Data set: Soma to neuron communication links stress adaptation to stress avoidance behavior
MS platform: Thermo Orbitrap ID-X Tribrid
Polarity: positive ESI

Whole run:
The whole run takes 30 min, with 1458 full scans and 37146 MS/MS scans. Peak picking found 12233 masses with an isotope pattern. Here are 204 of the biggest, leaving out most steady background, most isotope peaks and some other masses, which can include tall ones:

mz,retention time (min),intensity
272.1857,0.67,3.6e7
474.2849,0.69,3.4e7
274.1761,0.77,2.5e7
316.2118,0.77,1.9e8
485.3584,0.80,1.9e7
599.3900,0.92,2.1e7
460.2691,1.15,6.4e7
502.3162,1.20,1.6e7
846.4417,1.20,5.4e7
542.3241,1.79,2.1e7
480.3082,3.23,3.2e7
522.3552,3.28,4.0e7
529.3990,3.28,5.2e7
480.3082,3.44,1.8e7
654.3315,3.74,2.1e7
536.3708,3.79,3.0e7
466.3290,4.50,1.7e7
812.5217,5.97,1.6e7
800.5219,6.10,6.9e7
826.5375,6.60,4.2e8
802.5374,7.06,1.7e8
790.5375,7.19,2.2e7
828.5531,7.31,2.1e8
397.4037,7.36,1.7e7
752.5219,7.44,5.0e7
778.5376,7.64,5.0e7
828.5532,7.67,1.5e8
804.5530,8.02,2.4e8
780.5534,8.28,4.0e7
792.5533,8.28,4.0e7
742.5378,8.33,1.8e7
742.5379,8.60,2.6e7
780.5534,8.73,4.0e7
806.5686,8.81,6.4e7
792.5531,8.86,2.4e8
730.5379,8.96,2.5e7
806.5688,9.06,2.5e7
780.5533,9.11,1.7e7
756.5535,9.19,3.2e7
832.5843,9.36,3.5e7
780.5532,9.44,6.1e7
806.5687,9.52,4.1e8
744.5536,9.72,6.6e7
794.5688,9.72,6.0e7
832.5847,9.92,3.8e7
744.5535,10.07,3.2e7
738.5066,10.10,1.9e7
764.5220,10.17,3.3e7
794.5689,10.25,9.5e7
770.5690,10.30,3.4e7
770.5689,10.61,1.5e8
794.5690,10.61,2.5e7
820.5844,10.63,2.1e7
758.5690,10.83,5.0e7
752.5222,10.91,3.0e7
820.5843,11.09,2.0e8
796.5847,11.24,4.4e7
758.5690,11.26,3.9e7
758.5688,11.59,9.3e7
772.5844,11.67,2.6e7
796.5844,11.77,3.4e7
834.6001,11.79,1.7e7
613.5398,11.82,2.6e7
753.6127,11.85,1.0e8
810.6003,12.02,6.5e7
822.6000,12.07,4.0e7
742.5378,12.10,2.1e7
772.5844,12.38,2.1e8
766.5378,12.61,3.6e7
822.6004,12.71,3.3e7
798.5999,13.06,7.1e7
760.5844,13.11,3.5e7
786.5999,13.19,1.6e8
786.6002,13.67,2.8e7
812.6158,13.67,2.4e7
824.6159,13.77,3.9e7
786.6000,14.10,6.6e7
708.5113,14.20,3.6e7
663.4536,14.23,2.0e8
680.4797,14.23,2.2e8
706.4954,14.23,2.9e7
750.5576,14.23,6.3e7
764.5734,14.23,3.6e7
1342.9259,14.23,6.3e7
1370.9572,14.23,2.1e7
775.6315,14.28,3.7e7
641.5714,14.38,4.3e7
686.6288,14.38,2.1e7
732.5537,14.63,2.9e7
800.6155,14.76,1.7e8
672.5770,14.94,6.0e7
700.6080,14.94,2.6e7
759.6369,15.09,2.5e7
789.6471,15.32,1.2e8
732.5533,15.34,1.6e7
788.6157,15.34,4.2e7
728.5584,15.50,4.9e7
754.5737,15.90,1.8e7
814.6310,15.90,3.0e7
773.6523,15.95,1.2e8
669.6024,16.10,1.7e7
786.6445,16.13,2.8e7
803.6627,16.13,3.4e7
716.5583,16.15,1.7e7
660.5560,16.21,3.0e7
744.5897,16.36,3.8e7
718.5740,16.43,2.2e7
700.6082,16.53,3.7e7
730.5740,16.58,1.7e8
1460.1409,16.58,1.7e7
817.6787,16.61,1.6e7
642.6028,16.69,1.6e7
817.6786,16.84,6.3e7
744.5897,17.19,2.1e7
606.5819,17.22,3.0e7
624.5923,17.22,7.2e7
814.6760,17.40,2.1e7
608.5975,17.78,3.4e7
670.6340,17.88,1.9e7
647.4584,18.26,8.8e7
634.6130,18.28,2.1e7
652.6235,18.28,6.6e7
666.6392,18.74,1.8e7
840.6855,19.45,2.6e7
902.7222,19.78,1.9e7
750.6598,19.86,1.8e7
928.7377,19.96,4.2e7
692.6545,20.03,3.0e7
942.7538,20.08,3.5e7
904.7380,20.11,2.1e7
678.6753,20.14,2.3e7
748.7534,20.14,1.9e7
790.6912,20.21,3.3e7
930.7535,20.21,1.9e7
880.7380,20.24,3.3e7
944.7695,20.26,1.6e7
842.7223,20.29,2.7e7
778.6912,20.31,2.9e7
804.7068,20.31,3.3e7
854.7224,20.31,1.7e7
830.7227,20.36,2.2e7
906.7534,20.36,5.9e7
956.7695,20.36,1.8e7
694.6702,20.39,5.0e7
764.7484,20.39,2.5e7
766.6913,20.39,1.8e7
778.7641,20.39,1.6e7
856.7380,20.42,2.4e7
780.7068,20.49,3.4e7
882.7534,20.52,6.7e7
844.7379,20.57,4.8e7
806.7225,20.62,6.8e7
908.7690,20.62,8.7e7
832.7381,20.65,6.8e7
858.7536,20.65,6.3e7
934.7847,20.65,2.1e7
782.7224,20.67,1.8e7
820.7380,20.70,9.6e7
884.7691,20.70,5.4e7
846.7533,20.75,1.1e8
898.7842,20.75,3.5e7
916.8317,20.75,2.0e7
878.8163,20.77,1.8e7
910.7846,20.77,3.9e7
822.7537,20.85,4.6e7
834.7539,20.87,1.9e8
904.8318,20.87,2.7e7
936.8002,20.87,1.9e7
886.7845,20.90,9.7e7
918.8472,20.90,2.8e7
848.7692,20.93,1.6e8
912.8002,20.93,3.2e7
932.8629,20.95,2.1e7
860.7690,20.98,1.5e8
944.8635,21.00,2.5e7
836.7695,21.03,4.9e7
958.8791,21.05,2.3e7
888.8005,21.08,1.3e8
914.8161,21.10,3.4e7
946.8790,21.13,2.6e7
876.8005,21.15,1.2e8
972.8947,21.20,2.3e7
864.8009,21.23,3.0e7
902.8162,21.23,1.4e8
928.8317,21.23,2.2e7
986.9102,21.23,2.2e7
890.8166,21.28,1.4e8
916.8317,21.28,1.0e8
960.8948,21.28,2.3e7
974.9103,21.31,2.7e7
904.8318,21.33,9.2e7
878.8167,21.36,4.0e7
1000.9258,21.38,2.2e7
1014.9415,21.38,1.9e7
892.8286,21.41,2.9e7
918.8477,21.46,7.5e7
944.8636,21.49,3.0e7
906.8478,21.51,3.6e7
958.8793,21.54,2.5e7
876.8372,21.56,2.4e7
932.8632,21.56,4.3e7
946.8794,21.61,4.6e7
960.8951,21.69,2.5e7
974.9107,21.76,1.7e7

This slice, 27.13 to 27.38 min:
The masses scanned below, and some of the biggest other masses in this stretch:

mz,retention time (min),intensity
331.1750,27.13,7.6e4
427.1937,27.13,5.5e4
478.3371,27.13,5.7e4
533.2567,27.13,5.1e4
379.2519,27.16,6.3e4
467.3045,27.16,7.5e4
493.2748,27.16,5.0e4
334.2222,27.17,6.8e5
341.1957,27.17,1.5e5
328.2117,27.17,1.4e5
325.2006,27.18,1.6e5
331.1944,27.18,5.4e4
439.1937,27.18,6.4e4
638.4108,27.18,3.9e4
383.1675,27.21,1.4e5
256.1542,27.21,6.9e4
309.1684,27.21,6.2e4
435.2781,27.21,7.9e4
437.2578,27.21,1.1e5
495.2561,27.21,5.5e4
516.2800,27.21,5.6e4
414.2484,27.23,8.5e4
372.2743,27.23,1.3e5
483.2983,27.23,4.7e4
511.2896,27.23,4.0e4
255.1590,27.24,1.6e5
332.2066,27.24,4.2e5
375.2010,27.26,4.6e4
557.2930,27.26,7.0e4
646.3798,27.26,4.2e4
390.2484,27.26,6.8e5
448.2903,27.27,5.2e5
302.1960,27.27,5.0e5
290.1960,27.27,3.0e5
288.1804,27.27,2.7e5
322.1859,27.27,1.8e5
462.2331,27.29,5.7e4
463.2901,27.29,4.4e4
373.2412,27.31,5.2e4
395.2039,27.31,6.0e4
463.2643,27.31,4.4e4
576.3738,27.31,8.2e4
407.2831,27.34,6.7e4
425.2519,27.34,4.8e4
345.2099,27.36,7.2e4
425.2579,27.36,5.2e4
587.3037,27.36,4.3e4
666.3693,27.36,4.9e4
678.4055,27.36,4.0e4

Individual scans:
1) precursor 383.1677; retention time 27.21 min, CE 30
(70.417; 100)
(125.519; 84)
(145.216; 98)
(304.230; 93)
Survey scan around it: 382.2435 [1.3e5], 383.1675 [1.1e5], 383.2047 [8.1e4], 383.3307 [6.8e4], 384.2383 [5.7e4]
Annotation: Composition C17H28NaO8+; not identified further. This ion alone may not settle the call. Much of the strong signal is not assigned to this ion. The spectrum may be mixed.

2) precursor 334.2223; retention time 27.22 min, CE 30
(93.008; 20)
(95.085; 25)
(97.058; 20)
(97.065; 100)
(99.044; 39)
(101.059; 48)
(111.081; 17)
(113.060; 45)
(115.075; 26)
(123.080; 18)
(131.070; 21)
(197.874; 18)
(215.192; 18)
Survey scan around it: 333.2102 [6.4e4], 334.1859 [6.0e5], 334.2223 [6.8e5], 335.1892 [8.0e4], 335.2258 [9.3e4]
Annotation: Tentative composition C16H32NO6+. The spectrum may be mixed.

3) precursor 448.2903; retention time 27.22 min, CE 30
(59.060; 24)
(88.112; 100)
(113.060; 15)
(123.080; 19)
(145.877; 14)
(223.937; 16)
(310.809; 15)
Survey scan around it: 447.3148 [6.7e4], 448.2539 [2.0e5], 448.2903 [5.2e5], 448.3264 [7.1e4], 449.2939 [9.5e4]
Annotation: Tentative composition C22H42NO8+. This ion alone may not settle the call.

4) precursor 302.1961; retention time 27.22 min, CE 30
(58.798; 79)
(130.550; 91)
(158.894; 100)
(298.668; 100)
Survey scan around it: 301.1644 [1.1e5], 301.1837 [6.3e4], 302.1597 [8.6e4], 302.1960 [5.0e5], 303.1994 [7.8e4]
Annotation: Tentative composition C15H28NO5+. This scan alone may not settle the call. Much of the strong signal is not assigned to this ion.

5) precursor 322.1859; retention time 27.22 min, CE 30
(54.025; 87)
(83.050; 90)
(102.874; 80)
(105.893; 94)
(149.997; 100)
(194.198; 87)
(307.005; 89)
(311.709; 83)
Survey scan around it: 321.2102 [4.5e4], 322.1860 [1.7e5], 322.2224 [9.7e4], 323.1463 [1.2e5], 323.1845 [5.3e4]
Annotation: Tentative composition C14H28NO7+. This scan alone may not settle the call. Much of the strong signal is not assigned to this ion.

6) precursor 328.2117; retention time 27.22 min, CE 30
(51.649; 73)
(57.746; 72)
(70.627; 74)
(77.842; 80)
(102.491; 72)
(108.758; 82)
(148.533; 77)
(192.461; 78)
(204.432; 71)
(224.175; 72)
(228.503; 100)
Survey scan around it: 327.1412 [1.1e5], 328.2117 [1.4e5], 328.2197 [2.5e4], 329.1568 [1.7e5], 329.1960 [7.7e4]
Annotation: Tentative composition C17H30NO5+. This scan alone may not settle the call. Much of the strong signal is not assigned to this ion.

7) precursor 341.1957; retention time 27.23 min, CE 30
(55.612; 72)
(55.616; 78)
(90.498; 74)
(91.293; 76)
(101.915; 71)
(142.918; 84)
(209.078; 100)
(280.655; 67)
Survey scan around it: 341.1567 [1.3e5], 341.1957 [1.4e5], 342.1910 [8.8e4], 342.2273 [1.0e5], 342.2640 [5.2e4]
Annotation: Tentative composition C18H29O6+. This ion alone may not settle the call. Much of the strong signal is not assigned to this ion. The spectrum may be mixed.

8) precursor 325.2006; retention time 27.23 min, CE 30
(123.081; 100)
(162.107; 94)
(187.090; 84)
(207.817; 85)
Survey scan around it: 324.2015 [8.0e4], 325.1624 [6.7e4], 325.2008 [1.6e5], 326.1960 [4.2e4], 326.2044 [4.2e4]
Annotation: Tentative composition C18H29O5+. This ion alone may not settle the call. Much of the strong signal is not assigned to this ion.

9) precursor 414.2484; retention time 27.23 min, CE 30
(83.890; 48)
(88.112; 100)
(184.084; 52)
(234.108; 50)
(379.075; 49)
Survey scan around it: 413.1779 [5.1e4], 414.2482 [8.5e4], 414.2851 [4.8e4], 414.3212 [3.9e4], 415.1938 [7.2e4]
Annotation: Tentative composition C21H36NO7+. This ion alone may not settle the call. Much of the strong signal is not assigned to this ion. The spectrum may be mixed.

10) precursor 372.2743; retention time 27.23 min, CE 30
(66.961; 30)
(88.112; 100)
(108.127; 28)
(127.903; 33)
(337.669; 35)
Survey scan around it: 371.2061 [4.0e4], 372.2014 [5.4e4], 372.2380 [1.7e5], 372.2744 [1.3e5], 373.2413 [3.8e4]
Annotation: Tentative composition C20H38NO5+. Much of the strong signal is not assigned to this ion. The spectrum may be mixed.

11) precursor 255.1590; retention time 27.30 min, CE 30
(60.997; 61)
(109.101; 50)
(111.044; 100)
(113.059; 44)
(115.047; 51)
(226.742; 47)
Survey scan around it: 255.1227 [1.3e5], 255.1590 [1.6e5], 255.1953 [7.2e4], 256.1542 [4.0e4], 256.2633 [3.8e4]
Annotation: Mass differences fit C6H10O4 to 109.101. Tentative composition C14H23O4+. This scan alone may not settle the call. The spectrum may be mixed.

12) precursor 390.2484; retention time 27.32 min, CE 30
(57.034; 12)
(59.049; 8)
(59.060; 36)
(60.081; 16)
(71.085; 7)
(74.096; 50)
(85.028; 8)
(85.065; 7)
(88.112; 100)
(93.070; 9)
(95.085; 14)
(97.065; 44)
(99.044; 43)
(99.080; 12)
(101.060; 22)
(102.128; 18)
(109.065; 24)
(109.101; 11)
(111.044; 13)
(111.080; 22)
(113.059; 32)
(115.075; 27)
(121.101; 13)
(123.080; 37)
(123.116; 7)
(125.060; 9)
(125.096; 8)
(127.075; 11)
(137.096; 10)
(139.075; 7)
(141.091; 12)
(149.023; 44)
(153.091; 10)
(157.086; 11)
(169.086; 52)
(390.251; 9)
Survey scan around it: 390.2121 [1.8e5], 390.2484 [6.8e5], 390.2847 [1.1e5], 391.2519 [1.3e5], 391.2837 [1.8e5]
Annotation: Tentative composition C19H36NO7+. This scan alone may not settle the call.

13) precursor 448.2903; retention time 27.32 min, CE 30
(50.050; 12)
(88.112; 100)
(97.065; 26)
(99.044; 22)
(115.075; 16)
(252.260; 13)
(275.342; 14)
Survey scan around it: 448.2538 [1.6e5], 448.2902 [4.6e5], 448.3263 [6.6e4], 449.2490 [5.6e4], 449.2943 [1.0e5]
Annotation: Fragments: 97.065 C6H9O+, 88.112 C5H14N+. Tentative composition C22H42NO8+.

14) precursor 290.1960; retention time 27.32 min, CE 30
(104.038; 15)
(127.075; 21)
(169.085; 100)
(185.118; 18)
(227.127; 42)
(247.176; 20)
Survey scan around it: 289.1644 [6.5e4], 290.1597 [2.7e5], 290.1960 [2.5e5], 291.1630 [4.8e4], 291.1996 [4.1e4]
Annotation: C14H28NO5+; most likely C14H24O5 as [M+NH4]+. No structure assigned. The spectrum may be mixed.

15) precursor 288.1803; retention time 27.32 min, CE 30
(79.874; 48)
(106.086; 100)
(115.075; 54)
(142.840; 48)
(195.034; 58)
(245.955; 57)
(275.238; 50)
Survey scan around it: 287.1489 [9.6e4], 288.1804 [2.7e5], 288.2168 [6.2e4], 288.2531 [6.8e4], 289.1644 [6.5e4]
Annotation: Composition C14H26NO5+; not identified further. This scan alone may not settle the call. Much of the strong signal is not assigned to this ion.

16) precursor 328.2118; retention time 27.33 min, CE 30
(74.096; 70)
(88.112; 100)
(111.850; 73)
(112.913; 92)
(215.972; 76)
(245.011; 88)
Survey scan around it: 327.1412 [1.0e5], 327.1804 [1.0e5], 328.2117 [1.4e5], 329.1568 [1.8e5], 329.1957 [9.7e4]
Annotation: Tentative composition C17H30NO5+. Much of the strong signal is not assigned to this ion.

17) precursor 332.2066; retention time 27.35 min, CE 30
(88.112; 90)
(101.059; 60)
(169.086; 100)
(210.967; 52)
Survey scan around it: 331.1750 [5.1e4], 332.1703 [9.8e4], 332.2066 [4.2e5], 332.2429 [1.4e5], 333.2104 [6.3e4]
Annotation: Tentative composition C16H30NO6+. This scan alone may not settle the call.

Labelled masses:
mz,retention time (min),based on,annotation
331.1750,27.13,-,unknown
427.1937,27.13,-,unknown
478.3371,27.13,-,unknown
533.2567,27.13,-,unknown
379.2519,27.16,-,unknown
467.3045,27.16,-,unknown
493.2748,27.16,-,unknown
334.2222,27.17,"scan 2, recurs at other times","tentatively C16H32NO6+ (the spectrum may be mixed) (perhaps background, or a peak's tail)"
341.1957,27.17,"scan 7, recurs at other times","tentatively C18H29O6+ (the spectrum may be mixed) (perhaps background, or a peak's tail)"
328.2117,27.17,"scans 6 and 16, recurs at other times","tentatively C17H30NO5+ (the spectrum may be mixed) (perhaps background, or a peak's tail)"
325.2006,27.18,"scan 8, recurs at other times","tentatively C18H29O5+ (the spectrum may be mixed) (perhaps background, or a peak's tail)"
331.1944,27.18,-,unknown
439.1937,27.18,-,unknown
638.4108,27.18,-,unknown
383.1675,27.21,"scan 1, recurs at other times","probably C17H28NaO8+ (the spectrum may be mixed) (perhaps background, or a peak's tail)"
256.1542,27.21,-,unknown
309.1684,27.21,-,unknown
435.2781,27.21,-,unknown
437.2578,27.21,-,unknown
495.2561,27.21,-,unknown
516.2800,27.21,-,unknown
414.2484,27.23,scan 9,tentatively C21H36NO7+ (the spectrum may be mixed)
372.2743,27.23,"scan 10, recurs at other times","tentatively C20H38NO5+ (the spectrum may be mixed) (perhaps background, or a peak's tail)"
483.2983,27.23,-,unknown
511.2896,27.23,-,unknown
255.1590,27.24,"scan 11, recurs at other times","tentatively C14H23O4+ (the spectrum may be mixed) (perhaps background, or a peak's tail)"
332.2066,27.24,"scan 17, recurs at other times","tentatively C16H30NO6+ (perhaps background, or a peak's tail)"
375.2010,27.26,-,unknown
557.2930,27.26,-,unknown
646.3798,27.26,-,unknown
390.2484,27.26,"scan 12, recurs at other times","tentatively C19H36NO7+ (perhaps background, or a peak's tail)"
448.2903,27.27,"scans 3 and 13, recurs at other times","tentatively C22H42NO8+ (perhaps background, or a peak's tail)"
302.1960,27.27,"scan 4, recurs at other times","tentatively C15H28NO5+ (the spectrum may be mixed) (perhaps background, or a peak's tail)"
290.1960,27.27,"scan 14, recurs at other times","probably C14H24O5 [M+NH4]+ (the spectrum may be mixed) (perhaps background, or a peak's tail)"
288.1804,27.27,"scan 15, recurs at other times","probably C14H26NO5+ (the spectrum may be mixed) (perhaps background, or a peak's tail)"
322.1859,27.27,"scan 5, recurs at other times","tentatively C14H28NO7+ (the spectrum may be mixed) (perhaps background, or a peak's tail)"
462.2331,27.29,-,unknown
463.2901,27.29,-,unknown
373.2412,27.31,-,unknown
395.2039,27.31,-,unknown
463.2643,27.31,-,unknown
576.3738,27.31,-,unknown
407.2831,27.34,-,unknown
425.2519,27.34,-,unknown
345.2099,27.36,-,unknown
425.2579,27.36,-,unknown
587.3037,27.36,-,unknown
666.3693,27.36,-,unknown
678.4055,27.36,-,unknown